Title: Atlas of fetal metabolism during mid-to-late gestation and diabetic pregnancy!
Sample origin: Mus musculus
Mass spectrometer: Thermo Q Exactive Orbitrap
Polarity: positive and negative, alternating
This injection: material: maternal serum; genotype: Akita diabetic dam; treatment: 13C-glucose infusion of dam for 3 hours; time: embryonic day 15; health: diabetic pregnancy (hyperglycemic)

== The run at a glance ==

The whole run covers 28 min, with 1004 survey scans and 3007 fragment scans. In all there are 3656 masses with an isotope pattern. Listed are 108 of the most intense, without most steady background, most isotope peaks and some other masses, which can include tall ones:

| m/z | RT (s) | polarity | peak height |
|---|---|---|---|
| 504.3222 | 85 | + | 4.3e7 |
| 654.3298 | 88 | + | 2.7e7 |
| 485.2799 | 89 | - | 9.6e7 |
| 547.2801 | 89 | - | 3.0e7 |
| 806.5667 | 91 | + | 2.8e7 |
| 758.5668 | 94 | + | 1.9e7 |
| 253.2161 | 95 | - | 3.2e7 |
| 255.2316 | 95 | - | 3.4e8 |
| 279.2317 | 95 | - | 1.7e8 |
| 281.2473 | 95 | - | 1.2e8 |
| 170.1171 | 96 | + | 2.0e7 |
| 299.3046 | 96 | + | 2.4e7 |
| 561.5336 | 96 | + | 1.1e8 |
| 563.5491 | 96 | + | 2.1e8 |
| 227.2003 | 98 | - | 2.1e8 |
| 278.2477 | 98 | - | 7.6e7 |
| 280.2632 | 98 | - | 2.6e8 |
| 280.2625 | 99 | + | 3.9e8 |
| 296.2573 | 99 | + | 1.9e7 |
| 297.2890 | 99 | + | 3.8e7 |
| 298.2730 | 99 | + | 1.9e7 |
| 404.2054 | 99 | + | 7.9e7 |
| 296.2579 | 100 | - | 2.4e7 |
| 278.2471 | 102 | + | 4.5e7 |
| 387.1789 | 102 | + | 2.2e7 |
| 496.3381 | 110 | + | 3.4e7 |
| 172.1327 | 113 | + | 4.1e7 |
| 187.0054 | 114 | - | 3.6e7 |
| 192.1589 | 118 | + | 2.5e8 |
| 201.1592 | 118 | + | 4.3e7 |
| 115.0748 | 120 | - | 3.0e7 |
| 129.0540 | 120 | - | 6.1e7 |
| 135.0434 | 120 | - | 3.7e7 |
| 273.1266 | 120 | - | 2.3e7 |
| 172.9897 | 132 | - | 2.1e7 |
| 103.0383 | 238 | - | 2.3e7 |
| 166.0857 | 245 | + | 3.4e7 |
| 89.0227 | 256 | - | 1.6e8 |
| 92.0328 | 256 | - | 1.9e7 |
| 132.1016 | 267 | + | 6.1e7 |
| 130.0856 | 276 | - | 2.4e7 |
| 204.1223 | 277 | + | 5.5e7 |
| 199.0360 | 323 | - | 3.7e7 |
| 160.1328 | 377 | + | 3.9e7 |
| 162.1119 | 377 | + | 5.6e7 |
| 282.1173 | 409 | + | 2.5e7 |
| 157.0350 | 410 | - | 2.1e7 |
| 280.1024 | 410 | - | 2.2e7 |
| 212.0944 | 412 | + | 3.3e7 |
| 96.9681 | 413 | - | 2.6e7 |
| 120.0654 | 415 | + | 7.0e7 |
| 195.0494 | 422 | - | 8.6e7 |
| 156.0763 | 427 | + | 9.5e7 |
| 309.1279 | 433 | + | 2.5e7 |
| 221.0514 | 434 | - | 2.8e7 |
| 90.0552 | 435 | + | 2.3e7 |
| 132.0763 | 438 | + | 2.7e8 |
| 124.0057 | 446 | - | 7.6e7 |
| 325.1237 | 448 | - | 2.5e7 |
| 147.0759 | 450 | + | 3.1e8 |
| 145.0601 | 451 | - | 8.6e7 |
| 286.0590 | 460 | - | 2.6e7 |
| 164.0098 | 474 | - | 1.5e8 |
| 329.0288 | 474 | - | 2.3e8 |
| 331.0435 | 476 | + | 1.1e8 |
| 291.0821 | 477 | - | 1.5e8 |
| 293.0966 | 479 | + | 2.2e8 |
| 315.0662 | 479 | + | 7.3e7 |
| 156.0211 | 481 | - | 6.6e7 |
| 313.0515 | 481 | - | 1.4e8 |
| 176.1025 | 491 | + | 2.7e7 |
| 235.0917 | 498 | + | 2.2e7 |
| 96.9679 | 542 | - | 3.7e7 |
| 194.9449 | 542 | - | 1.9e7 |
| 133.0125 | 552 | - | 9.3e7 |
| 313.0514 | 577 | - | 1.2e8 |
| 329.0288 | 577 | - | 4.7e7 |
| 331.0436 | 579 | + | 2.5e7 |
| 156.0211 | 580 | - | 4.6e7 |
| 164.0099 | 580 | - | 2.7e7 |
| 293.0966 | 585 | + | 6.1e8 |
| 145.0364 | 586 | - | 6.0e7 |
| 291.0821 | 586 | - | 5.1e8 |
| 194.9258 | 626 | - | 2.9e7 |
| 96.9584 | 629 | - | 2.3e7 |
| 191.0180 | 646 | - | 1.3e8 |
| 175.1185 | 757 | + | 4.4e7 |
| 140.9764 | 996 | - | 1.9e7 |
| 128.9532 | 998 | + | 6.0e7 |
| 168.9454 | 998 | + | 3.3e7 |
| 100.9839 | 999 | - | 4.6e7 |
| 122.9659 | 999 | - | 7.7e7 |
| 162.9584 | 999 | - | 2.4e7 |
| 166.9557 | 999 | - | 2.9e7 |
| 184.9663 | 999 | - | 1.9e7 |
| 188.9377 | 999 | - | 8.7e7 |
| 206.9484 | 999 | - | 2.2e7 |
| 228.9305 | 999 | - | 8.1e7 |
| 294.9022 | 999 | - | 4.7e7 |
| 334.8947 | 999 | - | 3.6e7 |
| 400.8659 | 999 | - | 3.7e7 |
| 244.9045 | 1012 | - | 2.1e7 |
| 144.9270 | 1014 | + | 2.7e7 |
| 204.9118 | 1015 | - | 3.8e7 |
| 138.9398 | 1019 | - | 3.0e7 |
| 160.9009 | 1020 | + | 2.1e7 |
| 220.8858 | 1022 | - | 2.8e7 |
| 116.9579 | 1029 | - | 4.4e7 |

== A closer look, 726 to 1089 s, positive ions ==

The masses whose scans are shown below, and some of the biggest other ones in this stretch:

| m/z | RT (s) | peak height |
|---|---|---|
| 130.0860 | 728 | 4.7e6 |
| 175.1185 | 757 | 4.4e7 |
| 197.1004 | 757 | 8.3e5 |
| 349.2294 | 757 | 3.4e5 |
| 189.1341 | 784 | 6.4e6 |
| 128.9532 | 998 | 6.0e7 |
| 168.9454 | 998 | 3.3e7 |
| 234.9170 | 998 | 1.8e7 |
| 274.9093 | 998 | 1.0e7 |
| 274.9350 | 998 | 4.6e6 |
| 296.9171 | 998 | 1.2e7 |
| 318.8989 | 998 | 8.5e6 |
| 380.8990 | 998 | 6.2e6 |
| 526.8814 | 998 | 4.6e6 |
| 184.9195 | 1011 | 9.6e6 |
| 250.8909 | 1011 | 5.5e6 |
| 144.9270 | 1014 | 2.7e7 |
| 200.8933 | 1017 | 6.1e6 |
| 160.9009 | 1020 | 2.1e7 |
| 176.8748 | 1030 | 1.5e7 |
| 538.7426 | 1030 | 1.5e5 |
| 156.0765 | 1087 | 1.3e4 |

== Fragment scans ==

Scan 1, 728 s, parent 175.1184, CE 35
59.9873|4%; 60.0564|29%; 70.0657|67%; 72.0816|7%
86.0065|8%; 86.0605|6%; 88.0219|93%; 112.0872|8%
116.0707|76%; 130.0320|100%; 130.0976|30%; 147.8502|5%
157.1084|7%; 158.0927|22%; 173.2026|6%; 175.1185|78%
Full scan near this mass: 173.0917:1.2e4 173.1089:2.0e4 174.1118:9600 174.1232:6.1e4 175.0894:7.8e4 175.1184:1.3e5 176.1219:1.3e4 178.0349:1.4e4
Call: Likely Arginine, NC(N)=NCCCC(N)C(=O)O (C6H14N4O2, [M+H]+). Confidence 0.89. Class: Carboxylic acids and derivatives.
Chance of each structure for C6H14N4O2 [M+H]+:
- 0.89 Arginine, NC(N)=NCCCC(N)C(=O)O
- 0.11 none of these
Annotated peaks:
- 175.1185 C6H15N4O2+ (precursor)
- 158.0927 C6H12N3O2+ (NH3 lost)
- 157.1084 C6H13N4O+ (H2O lost)
- 130.0976 C5H12N3O+ (CH3NO lost)
- 116.0707 C5H10NO2+ (CH5N3 lost)
- 112.0872 C5H10N3+ (CH5NO2 lost)
- 86.0605 C4H8NO+ (C2H7N3O lost)
- 72.0816 C4H10N+
- 70.0657 C4H8N+

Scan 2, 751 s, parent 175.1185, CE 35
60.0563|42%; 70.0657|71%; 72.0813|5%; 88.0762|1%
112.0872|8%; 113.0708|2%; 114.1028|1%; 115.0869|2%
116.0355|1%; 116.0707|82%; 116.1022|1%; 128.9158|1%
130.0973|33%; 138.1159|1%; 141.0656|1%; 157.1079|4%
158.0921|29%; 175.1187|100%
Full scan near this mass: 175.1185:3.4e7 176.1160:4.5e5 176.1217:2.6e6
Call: Arginine, C6H14N4O2, [M+H]+, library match (level 2). SMILES N=C(N)NCCCC(N)C(=O)O. Belongs to Organic acids and derivatives > Carboxylic acids and derivatives.
Annotated peaks:
- 175.1187 C6H15N4O2+ (precursor)
- 158.0921 C6H12N3O2+ (NH3 lost)
- 157.1079 C6H13N4O+ (H2O lost)
- 130.0973 C5H12N3O+ (CH3NO lost)
- 116.0707 C5H10NO2+ (CH5N3 lost)
- 115.0869 C5H11N2O+ (CH4N2O lost)
- 114.1028 C5H12N3+ (CH3NO2 lost)
- 113.0708 C5H9N2O+ (CH6N2O lost)
- 112.0872 C5H10N3+ (CH5NO2 lost)
- 72.0813 C4H10N+
- 70.0657 C4H8N+

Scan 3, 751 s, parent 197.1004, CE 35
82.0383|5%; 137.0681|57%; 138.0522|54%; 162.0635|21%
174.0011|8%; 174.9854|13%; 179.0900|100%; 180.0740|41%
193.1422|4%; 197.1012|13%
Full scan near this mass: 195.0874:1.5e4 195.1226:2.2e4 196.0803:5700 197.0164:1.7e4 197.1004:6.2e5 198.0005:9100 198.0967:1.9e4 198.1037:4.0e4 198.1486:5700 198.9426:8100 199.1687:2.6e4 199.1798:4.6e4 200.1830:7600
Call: This mass peaks at the same time as that of scan 1, and the two masses fit one molecule, C6H14N4O2, as [M+H]+ there and [M+Na]+ here. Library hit: Arginine; C6H14N4O2; [M+Na]+; N=C(N)NCCCC(N)C(=O)O. Compound class: Organic acids and derivatives > Carboxylic acids and derivatives.
Annotated peaks:
- 197.1012 C6H14N4NaO2+ (precursor)
- 180.0740 C6H11N3NaO2+ (NH3 lost)
- 179.0900 C6H12N4NaO+ (H2O lost)
- 138.0522 C5H9NNaO2+ (CH5N3 lost)
- 137.0681 C5H10N2NaO+ (CH4N2O lost)

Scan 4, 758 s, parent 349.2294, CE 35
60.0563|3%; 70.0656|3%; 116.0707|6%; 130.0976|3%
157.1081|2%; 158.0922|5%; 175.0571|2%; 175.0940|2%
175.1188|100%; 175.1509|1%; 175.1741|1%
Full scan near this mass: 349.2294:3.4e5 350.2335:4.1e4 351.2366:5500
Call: This mass peaks at the same time as that of scan 1, and together they fit one molecule, C6H14N4O2, as [M+H]+ there and [2M+H]+ here. That would make the ion C12H29N8O4+.
Annotated peaks:
- 175.1188 C6H15N4O2+
- 158.0922 C6H12N3O2+
- 116.0707 C5H10NO2+

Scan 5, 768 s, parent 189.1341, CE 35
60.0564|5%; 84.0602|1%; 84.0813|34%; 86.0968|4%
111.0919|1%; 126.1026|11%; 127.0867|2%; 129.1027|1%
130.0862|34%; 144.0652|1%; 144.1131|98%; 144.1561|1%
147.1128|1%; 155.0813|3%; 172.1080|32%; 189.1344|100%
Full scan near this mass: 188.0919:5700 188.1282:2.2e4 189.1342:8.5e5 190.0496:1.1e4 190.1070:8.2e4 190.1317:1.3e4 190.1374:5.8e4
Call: C7H16N4O2, seen as [M+H]+. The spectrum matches Homoarginine, N=C(N)NCCCCC(N)C(=O)O (MSI level 2). Class: Carboxylic acids and derivatives.
Annotated peaks:
- 189.1344 C7H17N4O2+ (precursor)
- 172.1080 C7H14N3O2+ (NH3 lost)
- 147.1128 C6H15N2O2+ (CH2N2 lost)
- 144.1131 C6H14N3O+ (CH3NO lost)
- 130.0862 C6H12NO2+ (CH5N3 lost)
- 129.1027 C6H13N2O+ (CH4N2O lost)
- 127.0867 C6H11N2O+ (CH6N2O lost)
- 126.1026 C6H12N3+ (CH5NO2 lost)
- 111.0919 C6H11N2+ (CH6N2O2 lost)
- 86.0968 C5H12N+
- 84.0813 C5H10N+

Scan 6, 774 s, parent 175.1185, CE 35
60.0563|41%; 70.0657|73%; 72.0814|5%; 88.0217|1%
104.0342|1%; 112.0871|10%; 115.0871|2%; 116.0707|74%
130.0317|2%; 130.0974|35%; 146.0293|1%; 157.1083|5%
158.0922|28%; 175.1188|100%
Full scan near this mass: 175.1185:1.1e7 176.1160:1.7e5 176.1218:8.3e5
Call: C6H14N4O2, seen as [M+H]+. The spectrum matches Arginine, N=C(N)NCCCC(N)C(=O)O (MSI level 2). (Organic acids and derivatives / Carboxylic acids and derivatives).
Annotated peaks:
- 175.1188 C6H15N4O2+ (precursor)
- 158.0922 C6H12N3O2+ (NH3 lost)
- 157.1083 C6H13N4O+ (H2O lost)
- 130.0974 C5H12N3O+ (CH3NO lost)
- 116.0707 C5H10NO2+ (CH5N3 lost)
- 115.0871 C5H11N2O+ (CH4N2O lost)
- 112.0871 C5H10N3+ (CH5NO2 lost)
- 72.0814 C4H10N+
- 70.0657 C4H8N+

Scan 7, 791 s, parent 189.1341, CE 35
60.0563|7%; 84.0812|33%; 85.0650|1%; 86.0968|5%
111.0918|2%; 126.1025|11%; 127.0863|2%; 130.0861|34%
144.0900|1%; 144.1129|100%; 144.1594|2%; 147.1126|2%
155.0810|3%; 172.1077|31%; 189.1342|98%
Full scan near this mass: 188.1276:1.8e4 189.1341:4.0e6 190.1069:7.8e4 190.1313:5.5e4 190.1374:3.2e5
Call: Homoarginine, C7H16N4O2, [M+H]+, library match (level 2). SMILES N=C(N)NCCCCC(N)C(=O)O. Belongs to Organic acids and derivatives / Carboxylic acids and derivatives.
Annotated peaks:
- 189.1342 C7H17N4O2+ (precursor)
- 172.1077 C7H14N3O2+ (NH3 lost)
- 147.1126 C6H15N2O2+ (CH2N2 lost)
- 144.1129 C6H14N3O+ (CH3NO lost)
- 130.0861 C6H12NO2+ (CH5N3 lost)
- 127.0863 C6H11N2O+ (CH6N2O lost)
- 126.1025 C6H12N3+ (CH5NO2 lost)
- 111.0918 C6H11N2+ (CH6N2O2 lost)
- 86.0968 C5H12N+
- 85.0650 C5H9O+
- 84.0812 C5H10N+

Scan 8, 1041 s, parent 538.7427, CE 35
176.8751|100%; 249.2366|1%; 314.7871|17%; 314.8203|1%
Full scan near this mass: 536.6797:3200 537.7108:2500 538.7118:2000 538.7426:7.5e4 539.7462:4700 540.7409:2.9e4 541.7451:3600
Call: Reads as inorganic or metal-containing ion. Confidence 0.65.

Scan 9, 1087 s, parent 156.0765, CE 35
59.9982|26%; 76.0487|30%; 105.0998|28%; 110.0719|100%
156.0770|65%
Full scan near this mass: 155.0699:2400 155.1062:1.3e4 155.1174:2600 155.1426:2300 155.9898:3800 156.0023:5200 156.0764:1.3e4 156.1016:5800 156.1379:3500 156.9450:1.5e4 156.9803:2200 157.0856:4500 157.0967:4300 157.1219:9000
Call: C6H10N3O2+; most likely C6H9N3O2 as [M+H]+. No structure assigned. Confidence 0.77. The spectrum may be mixed.
Chance of each structure for C6H9N3O2 [M+H]+:
- 0.38 histidine, NC(Cc1c[nH]cn1)C(=O)O
- 0.04 Cc1ncc(N)n1CC(=O)O (in silico)
- 0.58 none of these
Annotated peaks:
- 156.0770 C6H10N3O2+ (precursor)
- 110.0719 C5H8N3+ (CH2O2 lost)

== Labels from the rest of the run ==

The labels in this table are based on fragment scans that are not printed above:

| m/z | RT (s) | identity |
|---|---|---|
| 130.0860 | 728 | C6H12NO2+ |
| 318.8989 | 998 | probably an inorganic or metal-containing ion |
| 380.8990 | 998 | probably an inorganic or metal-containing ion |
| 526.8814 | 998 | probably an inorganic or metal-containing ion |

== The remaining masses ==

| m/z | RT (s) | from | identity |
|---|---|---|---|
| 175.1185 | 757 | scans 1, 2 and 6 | likely Arginine, C6H14N4O2 [M+H]+ |
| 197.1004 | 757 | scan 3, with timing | probably [M+Na]+ of the molecule that gives 175.1185 (likely Arginine) |
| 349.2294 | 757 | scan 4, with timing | probably [2M+H]+ of the molecule that gives 175.1185 (likely Arginine) |
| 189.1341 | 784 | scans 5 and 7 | putatively Homoarginine, C7H16N4O2 [M+H]+ |
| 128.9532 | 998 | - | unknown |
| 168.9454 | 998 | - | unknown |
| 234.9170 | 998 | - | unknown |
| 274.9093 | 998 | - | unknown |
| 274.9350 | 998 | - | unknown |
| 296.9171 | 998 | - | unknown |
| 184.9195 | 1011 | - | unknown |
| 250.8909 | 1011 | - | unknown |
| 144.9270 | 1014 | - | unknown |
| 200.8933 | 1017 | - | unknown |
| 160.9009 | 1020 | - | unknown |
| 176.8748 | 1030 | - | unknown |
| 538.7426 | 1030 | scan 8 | probably an inorganic or metal-containing ion |
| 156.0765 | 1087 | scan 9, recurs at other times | probably C6H9N3O2 [M+H]+ (the spectrum may be mixed) (perhaps background, or a peak's tail) |

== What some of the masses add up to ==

- At 757 s, 3 masses probably come from one molecule, likely Arginine (C6H14N4O2): 175.1185 [M+H]+, 197.1004 [M+Na]+ and 349.2294 [2M+H]+.